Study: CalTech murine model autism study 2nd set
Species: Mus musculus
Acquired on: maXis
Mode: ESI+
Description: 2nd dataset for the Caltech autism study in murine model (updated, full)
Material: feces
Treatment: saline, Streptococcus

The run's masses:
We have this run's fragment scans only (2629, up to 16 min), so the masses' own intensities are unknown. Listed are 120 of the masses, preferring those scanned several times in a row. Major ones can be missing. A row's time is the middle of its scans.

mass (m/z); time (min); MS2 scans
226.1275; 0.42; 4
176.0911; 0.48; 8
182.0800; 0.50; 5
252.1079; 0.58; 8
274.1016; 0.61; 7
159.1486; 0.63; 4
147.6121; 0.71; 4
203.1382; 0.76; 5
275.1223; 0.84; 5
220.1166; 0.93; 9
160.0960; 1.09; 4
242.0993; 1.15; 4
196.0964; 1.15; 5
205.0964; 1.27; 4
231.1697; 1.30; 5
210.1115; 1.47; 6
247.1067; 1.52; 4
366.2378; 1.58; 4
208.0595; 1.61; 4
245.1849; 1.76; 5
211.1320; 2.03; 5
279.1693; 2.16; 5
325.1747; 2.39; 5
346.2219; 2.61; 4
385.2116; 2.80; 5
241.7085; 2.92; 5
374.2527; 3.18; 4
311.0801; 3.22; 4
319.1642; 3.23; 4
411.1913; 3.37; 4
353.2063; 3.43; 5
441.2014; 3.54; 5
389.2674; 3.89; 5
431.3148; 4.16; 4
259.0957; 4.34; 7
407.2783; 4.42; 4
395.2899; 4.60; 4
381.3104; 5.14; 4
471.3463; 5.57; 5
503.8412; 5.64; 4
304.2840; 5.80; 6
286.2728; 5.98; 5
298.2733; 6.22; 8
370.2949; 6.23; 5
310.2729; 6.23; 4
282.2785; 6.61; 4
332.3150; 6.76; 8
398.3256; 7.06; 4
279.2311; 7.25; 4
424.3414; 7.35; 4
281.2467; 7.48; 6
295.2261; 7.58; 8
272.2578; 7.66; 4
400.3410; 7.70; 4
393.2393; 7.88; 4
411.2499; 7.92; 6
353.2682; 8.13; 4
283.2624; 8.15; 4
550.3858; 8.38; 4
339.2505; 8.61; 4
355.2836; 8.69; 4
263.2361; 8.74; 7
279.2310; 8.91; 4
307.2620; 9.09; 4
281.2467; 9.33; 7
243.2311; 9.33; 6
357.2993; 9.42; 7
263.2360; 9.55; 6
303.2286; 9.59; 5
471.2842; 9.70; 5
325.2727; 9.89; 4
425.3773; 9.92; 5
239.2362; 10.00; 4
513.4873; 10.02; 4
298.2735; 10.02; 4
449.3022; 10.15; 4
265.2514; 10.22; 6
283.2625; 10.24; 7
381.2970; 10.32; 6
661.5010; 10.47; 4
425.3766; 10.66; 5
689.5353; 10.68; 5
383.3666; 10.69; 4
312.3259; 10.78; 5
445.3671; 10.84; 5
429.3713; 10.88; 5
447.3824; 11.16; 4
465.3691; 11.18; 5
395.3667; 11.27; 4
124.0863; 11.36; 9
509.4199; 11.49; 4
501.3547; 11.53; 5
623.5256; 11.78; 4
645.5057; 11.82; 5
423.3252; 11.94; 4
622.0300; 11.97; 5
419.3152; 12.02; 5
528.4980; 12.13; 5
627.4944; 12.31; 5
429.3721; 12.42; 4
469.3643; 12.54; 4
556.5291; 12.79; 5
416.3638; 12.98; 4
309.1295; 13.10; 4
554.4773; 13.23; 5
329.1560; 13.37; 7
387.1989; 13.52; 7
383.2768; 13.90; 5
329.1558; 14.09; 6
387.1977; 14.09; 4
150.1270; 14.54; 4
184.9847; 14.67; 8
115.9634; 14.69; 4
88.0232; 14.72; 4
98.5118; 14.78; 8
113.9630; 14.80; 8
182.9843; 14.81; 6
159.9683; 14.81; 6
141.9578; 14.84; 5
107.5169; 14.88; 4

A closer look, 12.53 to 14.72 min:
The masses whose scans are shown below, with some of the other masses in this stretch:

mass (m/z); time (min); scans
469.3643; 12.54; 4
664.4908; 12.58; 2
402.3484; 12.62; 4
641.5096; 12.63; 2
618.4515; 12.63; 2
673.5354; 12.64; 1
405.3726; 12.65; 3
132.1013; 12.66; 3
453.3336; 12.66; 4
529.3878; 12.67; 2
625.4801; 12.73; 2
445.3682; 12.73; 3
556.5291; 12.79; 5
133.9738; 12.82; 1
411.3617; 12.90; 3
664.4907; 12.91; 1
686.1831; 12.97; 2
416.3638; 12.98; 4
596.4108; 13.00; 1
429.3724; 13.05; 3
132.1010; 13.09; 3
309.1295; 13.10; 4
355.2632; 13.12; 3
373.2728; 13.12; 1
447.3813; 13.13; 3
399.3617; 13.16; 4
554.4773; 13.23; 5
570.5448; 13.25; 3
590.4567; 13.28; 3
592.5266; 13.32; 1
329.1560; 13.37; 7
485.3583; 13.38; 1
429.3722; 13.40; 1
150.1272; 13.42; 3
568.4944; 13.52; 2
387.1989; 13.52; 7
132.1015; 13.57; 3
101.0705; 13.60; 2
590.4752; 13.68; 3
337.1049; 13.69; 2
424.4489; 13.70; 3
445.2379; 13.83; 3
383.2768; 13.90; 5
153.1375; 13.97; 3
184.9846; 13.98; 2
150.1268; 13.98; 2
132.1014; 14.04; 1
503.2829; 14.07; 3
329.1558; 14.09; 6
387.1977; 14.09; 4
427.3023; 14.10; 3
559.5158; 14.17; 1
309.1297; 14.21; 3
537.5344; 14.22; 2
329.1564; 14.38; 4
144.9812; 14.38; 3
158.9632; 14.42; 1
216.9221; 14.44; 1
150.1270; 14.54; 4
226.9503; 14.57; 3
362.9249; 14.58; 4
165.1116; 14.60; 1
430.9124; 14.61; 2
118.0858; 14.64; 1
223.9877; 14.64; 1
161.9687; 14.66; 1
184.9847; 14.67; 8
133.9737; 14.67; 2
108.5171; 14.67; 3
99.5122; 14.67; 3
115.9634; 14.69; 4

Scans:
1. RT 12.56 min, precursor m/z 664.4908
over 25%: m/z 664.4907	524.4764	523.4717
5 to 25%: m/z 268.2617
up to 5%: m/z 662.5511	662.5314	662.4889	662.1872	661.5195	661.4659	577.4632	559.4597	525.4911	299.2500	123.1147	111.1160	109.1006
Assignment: Peaks explained: 523.4717 C33H63O4+, 268.2617 C17H34NO+. phosphatidylethanolamine; PE 30:0; C35H70NO8P; [M+H]+.

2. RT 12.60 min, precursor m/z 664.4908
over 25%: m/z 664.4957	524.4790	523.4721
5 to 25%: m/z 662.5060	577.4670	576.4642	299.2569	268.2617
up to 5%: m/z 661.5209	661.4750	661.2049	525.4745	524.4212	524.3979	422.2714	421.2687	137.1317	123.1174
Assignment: Peaks explained: 523.4721 C33H63O4+, 268.2617 C17H34NO+. PE 30:0, C35H70NO8P, [M+H]+; phosphatidylethanolamine by its class-specific fragments. Only the total of carbons and double bonds is known.

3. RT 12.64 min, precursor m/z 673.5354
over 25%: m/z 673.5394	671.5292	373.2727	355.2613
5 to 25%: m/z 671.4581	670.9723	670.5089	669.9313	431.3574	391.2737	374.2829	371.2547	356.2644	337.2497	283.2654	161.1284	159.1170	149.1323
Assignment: Small ions: 159.1170 C12H15+, 149.1323 C11H17+.

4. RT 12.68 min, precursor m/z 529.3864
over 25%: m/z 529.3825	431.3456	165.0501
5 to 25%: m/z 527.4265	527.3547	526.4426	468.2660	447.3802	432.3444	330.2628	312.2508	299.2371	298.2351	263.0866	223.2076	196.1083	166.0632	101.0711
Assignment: Small ions: 101.0711 C4H9N2O+.

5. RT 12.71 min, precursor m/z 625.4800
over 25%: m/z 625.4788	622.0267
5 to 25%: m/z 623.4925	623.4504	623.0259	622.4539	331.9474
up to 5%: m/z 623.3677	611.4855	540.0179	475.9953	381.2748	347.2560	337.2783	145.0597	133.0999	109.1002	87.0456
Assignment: Small ions: 145.0597 C5H9N2O3+, 133.0999 C10H13+, 109.1002 C8H13+.

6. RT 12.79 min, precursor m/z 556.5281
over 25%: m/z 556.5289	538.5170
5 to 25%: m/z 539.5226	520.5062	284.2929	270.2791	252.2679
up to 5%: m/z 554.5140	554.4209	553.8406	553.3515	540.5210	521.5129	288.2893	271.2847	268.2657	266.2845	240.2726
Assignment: Fragment formulas: 538.5170 C34H68NO3+, 270.2791 C17H36NO+. Likely formula C34H69NO4 ([M+H]+, ion C34H70NO4+). Likely class: Sphingolipids.

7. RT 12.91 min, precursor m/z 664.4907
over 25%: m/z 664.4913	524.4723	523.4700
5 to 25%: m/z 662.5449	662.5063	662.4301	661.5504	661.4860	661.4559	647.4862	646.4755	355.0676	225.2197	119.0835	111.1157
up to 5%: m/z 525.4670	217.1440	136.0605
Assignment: Assigned product ions: 646.4755 C35H69NO7P+, 523.4700 C33H63O4+, 225.2197 C15H29O+. Fragments are those of a phosphatidylethanolamine. Mass fits PE 30:0, C35H70NO8P, as [M+H]+. Sum composition; the individual chains are not resolved.

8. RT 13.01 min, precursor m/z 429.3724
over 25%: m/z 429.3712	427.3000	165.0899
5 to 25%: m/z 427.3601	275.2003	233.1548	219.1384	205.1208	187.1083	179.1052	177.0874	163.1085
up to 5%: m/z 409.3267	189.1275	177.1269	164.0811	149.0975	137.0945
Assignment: Fragment formulas: 275.2003 C18H27O2+, 205.1208 C13H17O2+, 189.1275 C13H17O+, 179.1052 C11H15O2+, 177.1269 C12H17O+, 165.0899 C10H13O2+. The ion is C29H49O2+.

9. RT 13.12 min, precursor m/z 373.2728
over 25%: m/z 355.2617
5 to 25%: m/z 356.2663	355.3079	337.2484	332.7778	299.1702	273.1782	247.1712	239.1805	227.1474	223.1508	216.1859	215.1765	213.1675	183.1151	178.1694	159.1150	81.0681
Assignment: Fragment formulas: 355.2617 C24H35O2+, 183.1151 C14H15+. The ion is C24H37O3+. Likely class: Steroids and steroid derivatives.

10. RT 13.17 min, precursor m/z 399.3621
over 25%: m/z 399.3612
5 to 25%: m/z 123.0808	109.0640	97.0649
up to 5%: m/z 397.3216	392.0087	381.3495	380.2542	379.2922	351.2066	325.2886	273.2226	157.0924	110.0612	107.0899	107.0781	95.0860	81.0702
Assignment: Assigned ions: 123.0808 C8H11O+, 109.0640 C7H9O+, 97.0649 C6H9O+, 81.0702 C6H9+. The ion is C28H47O+.
Possible structures for C28H46O [M+H]+ (probability):
CCC(C)CCCC(C)C1CCC2C3CCC4=CC(=O)CCC4(C)C3CCC12C, p=0.20
campest-4-en-3-one, CC(C)C(C)CCC(C)C1CCC2C3CCC4=CC(=O)CCC4(C)C3CCC12C, p=0.12
CCC(CCCC1CCC2C3CCC4=CC(=O)CCC4(C)C3CCC12C)C(C)C, p=0.04
CC(C)CCCC(C)C1CCC2C3C(C)CC4=CC(=O)CCC4(C)C3CCC12C, p=0.04
CCC(CCCC(C)C)C1CCC2C3CCC4=CC(=O)CCC4(C)C3CCC12C, p=0.04
something else, p=0.56

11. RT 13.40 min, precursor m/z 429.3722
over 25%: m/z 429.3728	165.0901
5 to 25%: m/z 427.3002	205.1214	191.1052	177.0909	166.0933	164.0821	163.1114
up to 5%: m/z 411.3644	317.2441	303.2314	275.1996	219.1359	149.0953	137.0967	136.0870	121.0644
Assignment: The ion is C29H49O2+. Likely class: Prenol lipids.

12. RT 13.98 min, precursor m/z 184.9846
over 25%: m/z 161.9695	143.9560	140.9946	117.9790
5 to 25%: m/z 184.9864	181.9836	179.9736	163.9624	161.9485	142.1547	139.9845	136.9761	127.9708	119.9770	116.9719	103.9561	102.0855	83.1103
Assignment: Likely inorganic or metal-containing ion.

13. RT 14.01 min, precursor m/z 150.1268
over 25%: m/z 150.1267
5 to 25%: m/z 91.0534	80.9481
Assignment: Precursor loses C3H9N to 91.0534. Ion formula probably C10H16N+. This scan alone may not settle the call.

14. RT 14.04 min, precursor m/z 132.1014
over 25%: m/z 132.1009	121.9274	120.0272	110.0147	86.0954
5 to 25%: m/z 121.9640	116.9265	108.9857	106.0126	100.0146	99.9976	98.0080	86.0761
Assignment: Precursor loses CH2O2 to 86.0954. Likely formula C6H13NO2 ([M+H]+, ion C6H14NO2+). Some main peaks are unassigned, so the spectrum may be mixed.

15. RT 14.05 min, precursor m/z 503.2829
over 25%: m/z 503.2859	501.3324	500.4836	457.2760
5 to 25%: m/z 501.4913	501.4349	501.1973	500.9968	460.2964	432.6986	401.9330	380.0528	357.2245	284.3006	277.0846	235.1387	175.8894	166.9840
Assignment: Precursor loses CH2O2 to 457.2760, C6H10O4 to 357.2245.

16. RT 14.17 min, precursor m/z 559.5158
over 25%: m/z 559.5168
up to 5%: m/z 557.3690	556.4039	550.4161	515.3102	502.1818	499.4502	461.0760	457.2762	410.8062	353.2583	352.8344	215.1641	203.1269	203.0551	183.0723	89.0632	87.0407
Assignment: The ion is C34H68N2NaO2+. Another ion of the same compound would help confirm this.

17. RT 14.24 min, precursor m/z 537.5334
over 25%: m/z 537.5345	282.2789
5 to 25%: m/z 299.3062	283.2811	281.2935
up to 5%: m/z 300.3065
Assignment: Peaks explained: 282.2789 C18H36NO+, 281.2935 C18H37N2+. Tentatively N-[2-(hexadecanoylamino)ethyl]hexadecanamide, CCCCCCCCCCCCCCCC(=O)NCCNC(=O)CCCCCCCCCCCCCCC or a related isomer (C34H68N2O2, [M+H]+).
Possible structures for C34H68N2O2 [M+H]+ (probability):
N-[2-(hexadecanoylamino)ethyl]hexadecanamide, CCCCCCCCCCCCCCCC(=O)NCCNC(=O)CCCCCCCCCCCCCCC, p=0.40
something else, p=0.60

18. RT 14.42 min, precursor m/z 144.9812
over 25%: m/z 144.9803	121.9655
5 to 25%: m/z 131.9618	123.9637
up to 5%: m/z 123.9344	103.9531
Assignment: Likely inorganic or metal-containing ion.

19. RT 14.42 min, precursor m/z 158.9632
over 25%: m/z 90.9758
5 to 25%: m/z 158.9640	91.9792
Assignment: Likely salt cluster ion.

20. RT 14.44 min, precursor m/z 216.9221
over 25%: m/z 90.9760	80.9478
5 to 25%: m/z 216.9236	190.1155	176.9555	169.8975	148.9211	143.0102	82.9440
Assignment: Likely inorganic or metal-containing ion.

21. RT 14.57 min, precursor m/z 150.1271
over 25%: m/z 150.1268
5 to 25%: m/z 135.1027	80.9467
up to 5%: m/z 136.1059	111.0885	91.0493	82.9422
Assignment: Ion formula probably C10H16N+. This scan alone may not settle the call.

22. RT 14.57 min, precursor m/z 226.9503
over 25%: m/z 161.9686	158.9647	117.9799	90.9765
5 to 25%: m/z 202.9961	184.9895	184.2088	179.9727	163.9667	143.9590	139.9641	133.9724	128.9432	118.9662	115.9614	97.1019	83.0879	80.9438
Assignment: Likely salt cluster ion.

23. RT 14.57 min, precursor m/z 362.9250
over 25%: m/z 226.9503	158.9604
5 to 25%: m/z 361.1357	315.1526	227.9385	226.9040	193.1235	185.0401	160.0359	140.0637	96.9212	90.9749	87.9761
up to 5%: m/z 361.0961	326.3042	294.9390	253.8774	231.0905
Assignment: Likely salt cluster ion. This scan alone may not settle the call.

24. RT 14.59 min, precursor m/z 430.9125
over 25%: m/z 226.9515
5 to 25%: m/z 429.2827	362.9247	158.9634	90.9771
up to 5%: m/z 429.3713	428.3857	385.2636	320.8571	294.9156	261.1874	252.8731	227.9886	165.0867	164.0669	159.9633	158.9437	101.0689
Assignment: Likely salt cluster ion.

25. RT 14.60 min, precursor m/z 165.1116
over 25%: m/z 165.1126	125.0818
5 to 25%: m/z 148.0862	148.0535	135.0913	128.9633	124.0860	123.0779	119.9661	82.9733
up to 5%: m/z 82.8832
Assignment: Small ions: 148.0862 C8H10N3+, 135.0913 C8H11N2+, 124.0860 C6H10N3+.

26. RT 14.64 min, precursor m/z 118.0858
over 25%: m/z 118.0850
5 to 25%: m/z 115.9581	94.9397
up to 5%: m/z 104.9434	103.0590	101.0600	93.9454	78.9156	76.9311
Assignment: Precursor loses NH3 to 101.0600. Ion formula probably C5H12NO2+.

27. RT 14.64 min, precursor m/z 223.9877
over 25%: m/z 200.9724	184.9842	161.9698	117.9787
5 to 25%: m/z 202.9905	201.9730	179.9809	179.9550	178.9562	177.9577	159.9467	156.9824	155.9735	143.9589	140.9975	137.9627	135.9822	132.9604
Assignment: Likely inorganic or metal-containing ion.

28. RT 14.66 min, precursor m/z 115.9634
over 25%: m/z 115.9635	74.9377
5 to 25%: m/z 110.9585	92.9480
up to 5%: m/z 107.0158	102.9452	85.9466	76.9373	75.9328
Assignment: Likely inorganic or metal-containing ion.

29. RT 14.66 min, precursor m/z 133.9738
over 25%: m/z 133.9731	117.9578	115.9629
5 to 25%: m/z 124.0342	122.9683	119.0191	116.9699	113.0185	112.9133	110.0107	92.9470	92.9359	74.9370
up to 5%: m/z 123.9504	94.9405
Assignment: Likely inorganic or metal-containing ion.

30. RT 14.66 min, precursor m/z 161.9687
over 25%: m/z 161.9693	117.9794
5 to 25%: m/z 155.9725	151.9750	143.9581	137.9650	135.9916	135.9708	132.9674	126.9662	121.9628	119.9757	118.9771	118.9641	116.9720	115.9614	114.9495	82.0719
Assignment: Likely inorganic or metal-containing ion.

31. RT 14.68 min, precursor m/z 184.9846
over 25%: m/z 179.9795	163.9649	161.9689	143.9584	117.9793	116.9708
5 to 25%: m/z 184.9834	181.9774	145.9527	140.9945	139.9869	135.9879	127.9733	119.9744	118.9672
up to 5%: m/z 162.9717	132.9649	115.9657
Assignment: Likely inorganic or metal-containing ion.

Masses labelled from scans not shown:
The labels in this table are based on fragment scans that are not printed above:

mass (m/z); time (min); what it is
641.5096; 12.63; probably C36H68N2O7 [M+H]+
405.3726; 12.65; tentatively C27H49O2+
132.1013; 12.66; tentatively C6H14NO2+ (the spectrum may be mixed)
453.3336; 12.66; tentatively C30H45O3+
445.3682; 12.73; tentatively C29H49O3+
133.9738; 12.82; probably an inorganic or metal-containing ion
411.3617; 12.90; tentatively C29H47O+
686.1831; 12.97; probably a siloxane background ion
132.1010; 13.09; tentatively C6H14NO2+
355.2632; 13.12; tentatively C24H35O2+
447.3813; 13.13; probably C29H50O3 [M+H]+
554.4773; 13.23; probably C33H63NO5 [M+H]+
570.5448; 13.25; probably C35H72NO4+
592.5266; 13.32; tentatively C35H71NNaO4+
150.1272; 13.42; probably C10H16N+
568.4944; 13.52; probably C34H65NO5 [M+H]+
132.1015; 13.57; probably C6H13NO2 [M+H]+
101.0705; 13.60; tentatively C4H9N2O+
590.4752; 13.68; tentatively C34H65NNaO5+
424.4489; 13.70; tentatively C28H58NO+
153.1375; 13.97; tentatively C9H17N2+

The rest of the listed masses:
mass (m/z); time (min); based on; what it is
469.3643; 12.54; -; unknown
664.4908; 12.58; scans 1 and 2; PE 30:0, C35H70NO8P [M+H]+
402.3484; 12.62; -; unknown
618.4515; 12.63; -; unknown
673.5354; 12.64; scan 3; unknown
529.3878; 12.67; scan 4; unknown
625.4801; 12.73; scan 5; unknown
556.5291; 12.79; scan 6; probably C34H69NO4 [M+H]+
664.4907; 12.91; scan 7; PE 30:0, C35H70NO8P [M+H]+
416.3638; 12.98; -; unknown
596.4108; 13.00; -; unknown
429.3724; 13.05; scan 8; C29H49O2+
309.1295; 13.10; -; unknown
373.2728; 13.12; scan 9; C24H37O3+
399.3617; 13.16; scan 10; C28H47O+
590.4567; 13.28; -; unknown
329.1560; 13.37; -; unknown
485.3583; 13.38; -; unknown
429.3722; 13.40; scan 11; C29H49O2+
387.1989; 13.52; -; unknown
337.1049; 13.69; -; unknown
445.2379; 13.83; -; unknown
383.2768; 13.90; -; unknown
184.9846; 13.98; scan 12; probably an inorganic or metal-containing ion
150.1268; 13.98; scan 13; tentatively C10H16N+
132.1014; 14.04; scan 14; probably C6H13NO2 [M+H]+ (the spectrum may be mixed)
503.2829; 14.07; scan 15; unknown
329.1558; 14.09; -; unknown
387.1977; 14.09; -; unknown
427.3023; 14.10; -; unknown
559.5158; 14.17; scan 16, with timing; probably [M+Na]+ of the molecule that gives 537.5344 (tentatively N-[2-(hexadecanoylamino)ethyl]hexadecanamide or an isomer), usually a lab contaminant
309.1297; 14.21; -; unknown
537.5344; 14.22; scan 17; tentatively N-[2-(hexadecanoylamino)ethyl]hexadecanamide or an isomer, C34H68N2O2 [M+H]+, usually a lab contaminant
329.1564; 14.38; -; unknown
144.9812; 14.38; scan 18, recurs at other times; probably an inorganic or metal-containing ion (perhaps background, or a peak's tail)
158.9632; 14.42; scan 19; probably a salt cluster ion
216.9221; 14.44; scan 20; probably an inorganic or metal-containing ion
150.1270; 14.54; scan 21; tentatively C10H16N+
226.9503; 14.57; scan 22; probably a salt cluster ion
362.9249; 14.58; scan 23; probably a salt cluster ion
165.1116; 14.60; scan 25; unknown
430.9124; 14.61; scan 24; probably a salt cluster ion
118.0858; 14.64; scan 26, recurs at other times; tentatively C5H12NO2+ (perhaps background, or a peak's tail)
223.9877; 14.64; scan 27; probably an inorganic or metal-containing ion
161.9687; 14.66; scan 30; probably an inorganic or metal-containing ion
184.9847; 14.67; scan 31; probably an inorganic or metal-containing ion
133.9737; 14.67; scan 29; probably an inorganic or metal-containing ion
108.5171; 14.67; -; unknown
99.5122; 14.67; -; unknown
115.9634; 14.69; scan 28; probably an inorganic or metal-containing ion

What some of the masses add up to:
- At 14.22 min, 2 masses probably come from one molecule, tentatively N-[2-(hexadecanoylamino)ethyl]hexadecanamide or an isomer (C34H68N2O2), usually a lab contaminant: 537.5344 [M+H]+ and 559.5158 [M+Na]+.